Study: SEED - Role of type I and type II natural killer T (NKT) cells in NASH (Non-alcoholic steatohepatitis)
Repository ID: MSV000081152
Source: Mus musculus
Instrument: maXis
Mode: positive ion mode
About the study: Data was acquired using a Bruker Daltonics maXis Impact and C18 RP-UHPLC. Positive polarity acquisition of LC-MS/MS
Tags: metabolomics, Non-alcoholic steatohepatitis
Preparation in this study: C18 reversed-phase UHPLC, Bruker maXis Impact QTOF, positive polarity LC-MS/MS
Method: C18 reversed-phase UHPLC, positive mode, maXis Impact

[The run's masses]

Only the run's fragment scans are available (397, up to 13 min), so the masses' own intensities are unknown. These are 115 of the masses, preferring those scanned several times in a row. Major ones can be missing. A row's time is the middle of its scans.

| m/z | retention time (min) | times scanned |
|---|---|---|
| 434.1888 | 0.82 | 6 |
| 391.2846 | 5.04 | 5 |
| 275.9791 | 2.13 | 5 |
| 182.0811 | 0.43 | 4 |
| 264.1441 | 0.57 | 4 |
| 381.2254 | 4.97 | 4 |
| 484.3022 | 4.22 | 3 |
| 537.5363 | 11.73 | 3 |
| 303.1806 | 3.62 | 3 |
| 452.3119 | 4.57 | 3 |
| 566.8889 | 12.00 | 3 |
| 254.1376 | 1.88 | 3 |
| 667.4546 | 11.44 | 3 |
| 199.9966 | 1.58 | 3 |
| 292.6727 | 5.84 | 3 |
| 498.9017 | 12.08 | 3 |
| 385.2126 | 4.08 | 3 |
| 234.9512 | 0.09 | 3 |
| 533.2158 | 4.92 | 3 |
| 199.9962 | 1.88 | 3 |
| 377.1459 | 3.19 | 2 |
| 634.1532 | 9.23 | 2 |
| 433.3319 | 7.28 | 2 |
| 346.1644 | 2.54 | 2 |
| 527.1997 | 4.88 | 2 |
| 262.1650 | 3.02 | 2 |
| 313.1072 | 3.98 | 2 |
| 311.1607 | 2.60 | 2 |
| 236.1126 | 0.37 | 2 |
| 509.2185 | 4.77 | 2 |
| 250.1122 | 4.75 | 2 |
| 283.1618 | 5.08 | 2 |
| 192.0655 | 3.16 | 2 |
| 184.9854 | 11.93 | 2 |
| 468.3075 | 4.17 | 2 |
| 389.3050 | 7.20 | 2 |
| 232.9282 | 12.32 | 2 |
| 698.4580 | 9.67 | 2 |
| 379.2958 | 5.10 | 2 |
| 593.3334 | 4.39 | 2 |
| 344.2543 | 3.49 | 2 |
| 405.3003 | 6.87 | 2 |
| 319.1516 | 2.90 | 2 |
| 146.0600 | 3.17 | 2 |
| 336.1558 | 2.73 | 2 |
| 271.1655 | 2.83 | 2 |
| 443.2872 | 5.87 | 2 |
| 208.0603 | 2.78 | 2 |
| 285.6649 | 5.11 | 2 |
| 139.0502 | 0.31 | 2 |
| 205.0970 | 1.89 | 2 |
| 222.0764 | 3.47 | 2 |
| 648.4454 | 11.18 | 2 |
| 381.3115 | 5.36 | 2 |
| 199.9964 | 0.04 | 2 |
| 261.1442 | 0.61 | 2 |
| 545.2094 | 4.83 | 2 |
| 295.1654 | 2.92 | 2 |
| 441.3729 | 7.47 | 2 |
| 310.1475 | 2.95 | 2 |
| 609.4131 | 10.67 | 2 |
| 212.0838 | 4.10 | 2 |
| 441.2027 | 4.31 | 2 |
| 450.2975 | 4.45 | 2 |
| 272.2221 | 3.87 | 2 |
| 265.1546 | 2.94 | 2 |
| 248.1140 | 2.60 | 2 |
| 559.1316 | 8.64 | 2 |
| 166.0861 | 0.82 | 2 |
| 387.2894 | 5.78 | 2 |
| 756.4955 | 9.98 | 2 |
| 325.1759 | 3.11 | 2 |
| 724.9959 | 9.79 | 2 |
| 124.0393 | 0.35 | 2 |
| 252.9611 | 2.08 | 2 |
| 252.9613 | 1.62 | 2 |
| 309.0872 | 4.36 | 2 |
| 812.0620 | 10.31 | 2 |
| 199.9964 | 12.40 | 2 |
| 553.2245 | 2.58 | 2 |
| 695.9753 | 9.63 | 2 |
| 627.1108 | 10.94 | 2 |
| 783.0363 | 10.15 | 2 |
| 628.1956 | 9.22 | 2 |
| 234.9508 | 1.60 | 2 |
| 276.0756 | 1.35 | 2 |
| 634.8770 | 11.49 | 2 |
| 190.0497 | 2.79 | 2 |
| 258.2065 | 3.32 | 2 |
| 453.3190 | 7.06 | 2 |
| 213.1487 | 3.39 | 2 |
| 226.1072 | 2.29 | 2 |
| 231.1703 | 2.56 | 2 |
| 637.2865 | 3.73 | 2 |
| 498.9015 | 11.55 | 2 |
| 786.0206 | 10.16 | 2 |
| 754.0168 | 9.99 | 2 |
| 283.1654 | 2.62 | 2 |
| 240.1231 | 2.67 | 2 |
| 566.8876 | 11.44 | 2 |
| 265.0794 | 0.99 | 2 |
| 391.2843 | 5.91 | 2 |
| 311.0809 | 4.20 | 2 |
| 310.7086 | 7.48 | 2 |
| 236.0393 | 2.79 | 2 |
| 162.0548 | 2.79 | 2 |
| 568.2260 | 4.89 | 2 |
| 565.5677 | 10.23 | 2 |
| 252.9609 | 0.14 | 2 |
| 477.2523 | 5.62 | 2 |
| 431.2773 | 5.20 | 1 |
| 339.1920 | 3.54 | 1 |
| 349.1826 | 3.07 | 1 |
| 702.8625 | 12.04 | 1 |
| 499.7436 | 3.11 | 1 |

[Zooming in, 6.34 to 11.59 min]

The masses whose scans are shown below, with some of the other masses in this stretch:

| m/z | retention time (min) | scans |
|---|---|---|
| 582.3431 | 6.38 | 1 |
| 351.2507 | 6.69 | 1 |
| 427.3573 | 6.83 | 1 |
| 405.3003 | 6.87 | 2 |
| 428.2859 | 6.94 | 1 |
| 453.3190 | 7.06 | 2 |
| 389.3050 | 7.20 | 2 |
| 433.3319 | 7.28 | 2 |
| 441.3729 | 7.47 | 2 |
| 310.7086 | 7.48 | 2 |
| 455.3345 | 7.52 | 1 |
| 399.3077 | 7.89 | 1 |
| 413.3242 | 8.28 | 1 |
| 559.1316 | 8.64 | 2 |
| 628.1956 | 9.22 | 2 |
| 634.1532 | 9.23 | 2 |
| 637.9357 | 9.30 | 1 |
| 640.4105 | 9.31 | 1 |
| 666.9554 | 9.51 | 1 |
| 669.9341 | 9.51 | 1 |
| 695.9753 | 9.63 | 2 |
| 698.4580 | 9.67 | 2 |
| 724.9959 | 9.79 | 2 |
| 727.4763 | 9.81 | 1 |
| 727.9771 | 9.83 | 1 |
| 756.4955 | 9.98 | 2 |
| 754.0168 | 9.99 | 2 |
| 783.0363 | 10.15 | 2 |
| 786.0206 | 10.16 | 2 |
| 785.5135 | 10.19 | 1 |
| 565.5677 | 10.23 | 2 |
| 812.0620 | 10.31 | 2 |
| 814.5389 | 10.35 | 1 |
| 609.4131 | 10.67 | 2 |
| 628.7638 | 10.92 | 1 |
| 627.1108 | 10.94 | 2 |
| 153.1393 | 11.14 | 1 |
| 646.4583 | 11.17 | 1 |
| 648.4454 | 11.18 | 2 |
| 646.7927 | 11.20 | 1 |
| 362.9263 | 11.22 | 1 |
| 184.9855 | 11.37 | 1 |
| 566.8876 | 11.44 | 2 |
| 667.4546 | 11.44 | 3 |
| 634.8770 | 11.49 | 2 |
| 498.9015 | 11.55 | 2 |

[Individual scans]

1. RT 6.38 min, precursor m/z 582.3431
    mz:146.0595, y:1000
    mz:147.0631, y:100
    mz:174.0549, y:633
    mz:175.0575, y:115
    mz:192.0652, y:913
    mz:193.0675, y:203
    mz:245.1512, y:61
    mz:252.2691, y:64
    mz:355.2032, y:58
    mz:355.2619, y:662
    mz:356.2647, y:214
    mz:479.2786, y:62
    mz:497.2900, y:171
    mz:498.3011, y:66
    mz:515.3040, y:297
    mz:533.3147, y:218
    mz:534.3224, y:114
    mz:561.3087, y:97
Likely formula C34H47NO7 ([M+H]+, ion C34H48NO7+). This scan alone may not settle the call. (p = 0.83).
Ranked candidates for C34H47NO7 [M+H]+: 18% CC(CCC(=O)O)C1CCC2C3C(O)CC4CC(OC(=O)CC5C(=O)Nc6ccccc65)CCC4(C)C3CC(O)C12C (in silico) | 82% something else

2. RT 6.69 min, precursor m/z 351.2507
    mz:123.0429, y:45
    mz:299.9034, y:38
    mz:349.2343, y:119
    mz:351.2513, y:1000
Ion formula C19H36NaO4+; adduct and structure open. Another ion of the same compound would help confirm this.

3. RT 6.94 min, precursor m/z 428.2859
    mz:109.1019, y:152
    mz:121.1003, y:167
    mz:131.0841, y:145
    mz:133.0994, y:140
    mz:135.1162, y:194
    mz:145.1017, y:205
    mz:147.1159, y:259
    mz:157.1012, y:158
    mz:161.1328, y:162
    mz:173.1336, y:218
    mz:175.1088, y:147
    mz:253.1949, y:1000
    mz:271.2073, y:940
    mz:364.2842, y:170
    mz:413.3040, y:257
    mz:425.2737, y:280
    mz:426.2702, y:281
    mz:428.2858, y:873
By mass alone: 161.1328 C12H17+, 157.1012 C12H13+, 145.1017 C11H13+, 135.1162 C10H15+. No formula scored well. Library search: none.

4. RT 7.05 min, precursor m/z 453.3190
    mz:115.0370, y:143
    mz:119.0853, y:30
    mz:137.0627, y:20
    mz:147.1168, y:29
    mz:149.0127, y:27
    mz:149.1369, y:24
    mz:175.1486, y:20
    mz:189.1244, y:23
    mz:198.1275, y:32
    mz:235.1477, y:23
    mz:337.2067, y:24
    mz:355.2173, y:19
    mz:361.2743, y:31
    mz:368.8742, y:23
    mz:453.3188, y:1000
Likely formula C24H46O6 ([M+Na]+, ion C24H46NaO6+). (p = 0.87)

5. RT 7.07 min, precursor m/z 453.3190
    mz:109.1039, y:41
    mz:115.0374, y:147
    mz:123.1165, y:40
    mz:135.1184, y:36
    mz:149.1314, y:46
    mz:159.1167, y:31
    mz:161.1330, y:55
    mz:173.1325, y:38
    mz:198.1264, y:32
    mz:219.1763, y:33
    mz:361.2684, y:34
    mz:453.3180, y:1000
[M+Na]+ of C24H46O6; a weak lead is Sorbitan stearate, CCCCCCCCCCCCCCCCCC(=O)OCC(O)C1OCC(O)C1O or something close to it. (p = 0.62)

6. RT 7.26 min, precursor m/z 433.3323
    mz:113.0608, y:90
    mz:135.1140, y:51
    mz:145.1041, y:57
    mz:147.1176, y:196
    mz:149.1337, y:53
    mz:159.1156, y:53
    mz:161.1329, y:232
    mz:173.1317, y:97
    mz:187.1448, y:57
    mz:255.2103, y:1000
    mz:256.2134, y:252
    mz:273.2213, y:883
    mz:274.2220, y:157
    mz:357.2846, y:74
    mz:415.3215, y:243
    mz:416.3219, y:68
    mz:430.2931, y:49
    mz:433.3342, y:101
Mass differences fit H2O to 415.3215. [M+H]+ of C27H44O4; a weak lead is Barbourgenin, CC1C2C(CC3C4CCC5CC(O)CCC5(C)C4CCC32C)OC12CCC(CO)CO2 or something close to it. (p = 0.50)

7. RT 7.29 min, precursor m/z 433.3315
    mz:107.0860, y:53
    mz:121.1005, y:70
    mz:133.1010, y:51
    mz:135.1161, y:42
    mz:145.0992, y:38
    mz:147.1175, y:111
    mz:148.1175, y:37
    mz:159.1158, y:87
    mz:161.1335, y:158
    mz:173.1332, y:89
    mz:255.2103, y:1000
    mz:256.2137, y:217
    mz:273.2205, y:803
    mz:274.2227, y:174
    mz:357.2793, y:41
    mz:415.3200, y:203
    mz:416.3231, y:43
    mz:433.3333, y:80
Mass differences fit H2O to 415.3200. Assigned product ions: 273.2205 C19H29O+, 255.2103 C19H27+. [M+H]+ of C27H44O4; a weak lead is Barbourgenin, CC1C2C(CC3C4CCC5CC(O)CCC5(C)C4CCC32C)OC12CCC(CO)CO2 or something close to it. (p = 0.50)

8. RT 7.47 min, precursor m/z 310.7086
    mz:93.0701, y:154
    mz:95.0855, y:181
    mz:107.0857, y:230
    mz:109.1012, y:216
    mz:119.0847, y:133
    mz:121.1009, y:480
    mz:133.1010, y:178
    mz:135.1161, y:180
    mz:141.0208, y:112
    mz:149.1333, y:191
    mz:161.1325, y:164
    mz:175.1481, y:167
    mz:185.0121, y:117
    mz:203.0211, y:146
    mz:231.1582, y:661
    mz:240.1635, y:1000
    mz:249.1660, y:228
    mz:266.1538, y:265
By mass alone: 109.1012 C8H13+, 107.0857 C8H11+, 95.0855 C7H11+, 93.0701 C7H9+. No formula scored well. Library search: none.

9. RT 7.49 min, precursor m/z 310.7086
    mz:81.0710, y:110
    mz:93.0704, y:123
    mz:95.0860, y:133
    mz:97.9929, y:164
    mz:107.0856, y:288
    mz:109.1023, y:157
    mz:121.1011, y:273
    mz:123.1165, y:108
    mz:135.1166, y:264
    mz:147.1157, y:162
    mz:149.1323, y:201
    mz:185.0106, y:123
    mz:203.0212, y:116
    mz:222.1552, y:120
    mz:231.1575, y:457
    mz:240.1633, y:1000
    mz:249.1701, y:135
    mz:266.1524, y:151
By mass alone: 107.0856 C8H11+, 95.0860 C7H11+, 93.0704 C7H9+. No formula scored well. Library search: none.

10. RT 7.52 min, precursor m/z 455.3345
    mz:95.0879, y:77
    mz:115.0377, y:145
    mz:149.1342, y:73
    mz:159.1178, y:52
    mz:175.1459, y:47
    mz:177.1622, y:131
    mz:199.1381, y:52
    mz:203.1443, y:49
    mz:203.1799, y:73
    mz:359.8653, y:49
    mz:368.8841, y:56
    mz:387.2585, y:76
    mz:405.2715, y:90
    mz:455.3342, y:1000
Ion formula C24H48NaO6+; adduct and structure open. This scan alone may not settle the call.

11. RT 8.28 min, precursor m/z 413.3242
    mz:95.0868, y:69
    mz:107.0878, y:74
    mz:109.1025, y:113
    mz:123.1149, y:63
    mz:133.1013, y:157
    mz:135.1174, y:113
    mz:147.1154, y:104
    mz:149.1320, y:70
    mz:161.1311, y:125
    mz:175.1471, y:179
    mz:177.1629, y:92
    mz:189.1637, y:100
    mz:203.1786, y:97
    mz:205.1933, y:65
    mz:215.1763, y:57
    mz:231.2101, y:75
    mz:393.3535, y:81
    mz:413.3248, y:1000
By mass alone: 149.1320 C11H17+, 135.1174 C10H15+, 133.1013 C10H13+. No formula scored well. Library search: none.

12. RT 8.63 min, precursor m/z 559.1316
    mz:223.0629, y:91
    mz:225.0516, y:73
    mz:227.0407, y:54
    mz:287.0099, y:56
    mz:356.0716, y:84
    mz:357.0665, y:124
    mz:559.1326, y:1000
Likely siloxane background ion. This scan alone may not settle the call. (p = 0.93)

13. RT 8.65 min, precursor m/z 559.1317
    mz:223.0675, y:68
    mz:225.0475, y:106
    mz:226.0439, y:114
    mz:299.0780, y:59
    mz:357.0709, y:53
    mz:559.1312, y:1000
Likely siloxane background ion. This scan alone may not settle the call. (p = 0.93)

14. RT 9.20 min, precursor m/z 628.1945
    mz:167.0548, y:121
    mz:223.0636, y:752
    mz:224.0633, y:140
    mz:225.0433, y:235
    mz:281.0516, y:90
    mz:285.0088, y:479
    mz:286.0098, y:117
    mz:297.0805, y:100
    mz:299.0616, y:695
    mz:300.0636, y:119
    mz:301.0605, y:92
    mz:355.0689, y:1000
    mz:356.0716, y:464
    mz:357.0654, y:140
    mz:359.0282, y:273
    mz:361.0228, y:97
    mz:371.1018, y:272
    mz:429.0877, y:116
Likely siloxane background ion. (p = 0.95)

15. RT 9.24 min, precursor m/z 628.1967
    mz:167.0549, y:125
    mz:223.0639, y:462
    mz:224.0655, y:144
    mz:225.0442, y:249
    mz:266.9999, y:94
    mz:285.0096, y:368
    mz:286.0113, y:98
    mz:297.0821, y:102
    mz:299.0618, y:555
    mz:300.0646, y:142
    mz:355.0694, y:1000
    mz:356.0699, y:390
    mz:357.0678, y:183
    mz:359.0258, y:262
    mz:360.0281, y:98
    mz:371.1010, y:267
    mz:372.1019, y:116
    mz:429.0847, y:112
Likely siloxane background ion. (p = 0.95)

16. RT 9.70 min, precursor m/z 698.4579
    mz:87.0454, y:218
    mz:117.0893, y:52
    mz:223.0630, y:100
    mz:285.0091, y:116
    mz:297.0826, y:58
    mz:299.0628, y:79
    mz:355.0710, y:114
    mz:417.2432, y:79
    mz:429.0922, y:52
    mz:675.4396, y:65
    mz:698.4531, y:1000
Likely siloxane background ion. (p = 0.95)

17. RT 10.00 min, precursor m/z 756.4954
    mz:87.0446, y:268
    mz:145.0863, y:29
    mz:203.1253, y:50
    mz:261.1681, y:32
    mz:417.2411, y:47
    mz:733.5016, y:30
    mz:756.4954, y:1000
By mass alone: 145.0863 C7H13O3+, 87.0446 C4H7O2+. No formula scored well. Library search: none.

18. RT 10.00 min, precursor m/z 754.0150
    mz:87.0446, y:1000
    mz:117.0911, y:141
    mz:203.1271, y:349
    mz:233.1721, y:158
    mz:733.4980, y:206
By mass alone: 117.0911 C6H13O2+, 87.0446 C4H7O2+. No formula scored well. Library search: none.

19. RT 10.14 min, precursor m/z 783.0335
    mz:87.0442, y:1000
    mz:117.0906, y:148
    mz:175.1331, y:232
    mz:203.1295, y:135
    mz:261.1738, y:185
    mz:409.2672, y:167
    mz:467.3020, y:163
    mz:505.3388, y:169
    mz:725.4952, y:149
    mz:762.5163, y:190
By mass alone: 117.0906 C6H13O2+, 87.0442 C4H7O2+. No formula scored well. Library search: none.

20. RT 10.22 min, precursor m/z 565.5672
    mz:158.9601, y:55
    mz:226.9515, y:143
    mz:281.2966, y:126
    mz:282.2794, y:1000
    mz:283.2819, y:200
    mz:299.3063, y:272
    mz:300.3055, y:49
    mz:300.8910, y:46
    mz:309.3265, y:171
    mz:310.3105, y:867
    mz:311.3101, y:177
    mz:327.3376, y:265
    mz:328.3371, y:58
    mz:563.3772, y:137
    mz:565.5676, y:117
Fragments: 327.3376 C20H43N2O+, 310.3105 C20H40NO+, 299.3063 C18H39N2O+, 282.2794 C18H36NO+. [M+H]+ of C36H72N2O2; probably N-[2-(hexadecanoylamino)ethyl]octadecanamide, CCCCCCCCCCCCCCCCCC(=O)NCCNC(=O)CCCCCCCCCCCCCCC or a near isomer. (p = 0.73) Class: Fatty Acyls.

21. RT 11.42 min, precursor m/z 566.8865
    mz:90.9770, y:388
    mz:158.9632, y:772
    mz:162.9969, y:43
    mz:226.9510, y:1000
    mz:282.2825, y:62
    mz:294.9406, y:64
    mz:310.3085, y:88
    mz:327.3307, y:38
Likely salt cluster ion. (p = 0.80)

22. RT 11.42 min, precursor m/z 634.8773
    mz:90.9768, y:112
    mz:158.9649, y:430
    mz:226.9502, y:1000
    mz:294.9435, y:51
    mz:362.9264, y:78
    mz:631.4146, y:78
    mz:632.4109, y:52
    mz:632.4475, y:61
Likely salt cluster ion. (p = 0.80)

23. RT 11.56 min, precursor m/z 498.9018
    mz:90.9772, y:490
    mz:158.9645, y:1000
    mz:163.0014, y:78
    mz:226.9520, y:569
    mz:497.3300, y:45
Likely salt cluster ion. (p = 0.96)

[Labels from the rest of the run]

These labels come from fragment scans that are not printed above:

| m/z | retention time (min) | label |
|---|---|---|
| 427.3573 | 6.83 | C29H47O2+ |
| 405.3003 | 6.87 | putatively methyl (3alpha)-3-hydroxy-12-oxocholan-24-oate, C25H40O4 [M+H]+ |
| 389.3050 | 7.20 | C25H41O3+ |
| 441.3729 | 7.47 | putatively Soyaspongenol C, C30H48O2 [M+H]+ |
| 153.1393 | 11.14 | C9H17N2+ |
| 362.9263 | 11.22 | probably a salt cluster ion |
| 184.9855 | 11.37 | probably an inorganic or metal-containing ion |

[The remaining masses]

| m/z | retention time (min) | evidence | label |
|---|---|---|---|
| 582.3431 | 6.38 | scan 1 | probably C34H47NO7 [M+H]+ |
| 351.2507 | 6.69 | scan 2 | probably C19H36NaO4+ |
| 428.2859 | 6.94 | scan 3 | unknown |
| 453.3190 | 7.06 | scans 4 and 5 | tentatively Sorbitan stearate or an isomer, C24H46O6 [M+Na]+, usually a lab contaminant |
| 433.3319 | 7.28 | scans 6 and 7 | tentatively Barbourgenin or an isomer, C27H44O4 [M+H]+ |
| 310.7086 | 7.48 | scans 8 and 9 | unknown |
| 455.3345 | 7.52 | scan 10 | probably C24H48NaO6+ |
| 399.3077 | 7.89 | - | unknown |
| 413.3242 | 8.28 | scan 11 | unknown |
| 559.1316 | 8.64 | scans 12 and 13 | probably a siloxane background ion |
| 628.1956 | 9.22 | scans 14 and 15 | probably a siloxane background ion |
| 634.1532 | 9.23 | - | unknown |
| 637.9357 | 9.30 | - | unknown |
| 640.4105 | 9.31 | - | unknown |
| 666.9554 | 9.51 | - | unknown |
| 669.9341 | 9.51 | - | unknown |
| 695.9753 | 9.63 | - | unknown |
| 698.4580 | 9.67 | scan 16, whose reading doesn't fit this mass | unknown |
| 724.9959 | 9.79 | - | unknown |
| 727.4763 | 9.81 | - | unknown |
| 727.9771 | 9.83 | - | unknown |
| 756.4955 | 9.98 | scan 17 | unknown |
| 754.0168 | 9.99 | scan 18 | unknown |
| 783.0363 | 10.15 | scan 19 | unknown |
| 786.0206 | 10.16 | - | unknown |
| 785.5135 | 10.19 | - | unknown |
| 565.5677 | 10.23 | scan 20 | likely N-[2-(hexadecanoylamino)ethyl]octadecanamide or an isomer, C36H72N2O2 [M+H]+, usually a lab contaminant |
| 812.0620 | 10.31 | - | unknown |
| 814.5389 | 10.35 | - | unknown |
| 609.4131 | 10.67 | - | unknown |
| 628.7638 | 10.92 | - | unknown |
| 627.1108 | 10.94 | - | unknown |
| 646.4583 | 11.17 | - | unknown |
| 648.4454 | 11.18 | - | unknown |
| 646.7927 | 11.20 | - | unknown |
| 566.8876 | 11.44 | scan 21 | probably a salt cluster ion |
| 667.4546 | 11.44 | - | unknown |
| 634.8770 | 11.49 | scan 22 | probably a salt cluster ion |
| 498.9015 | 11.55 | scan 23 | probably a salt cluster ion |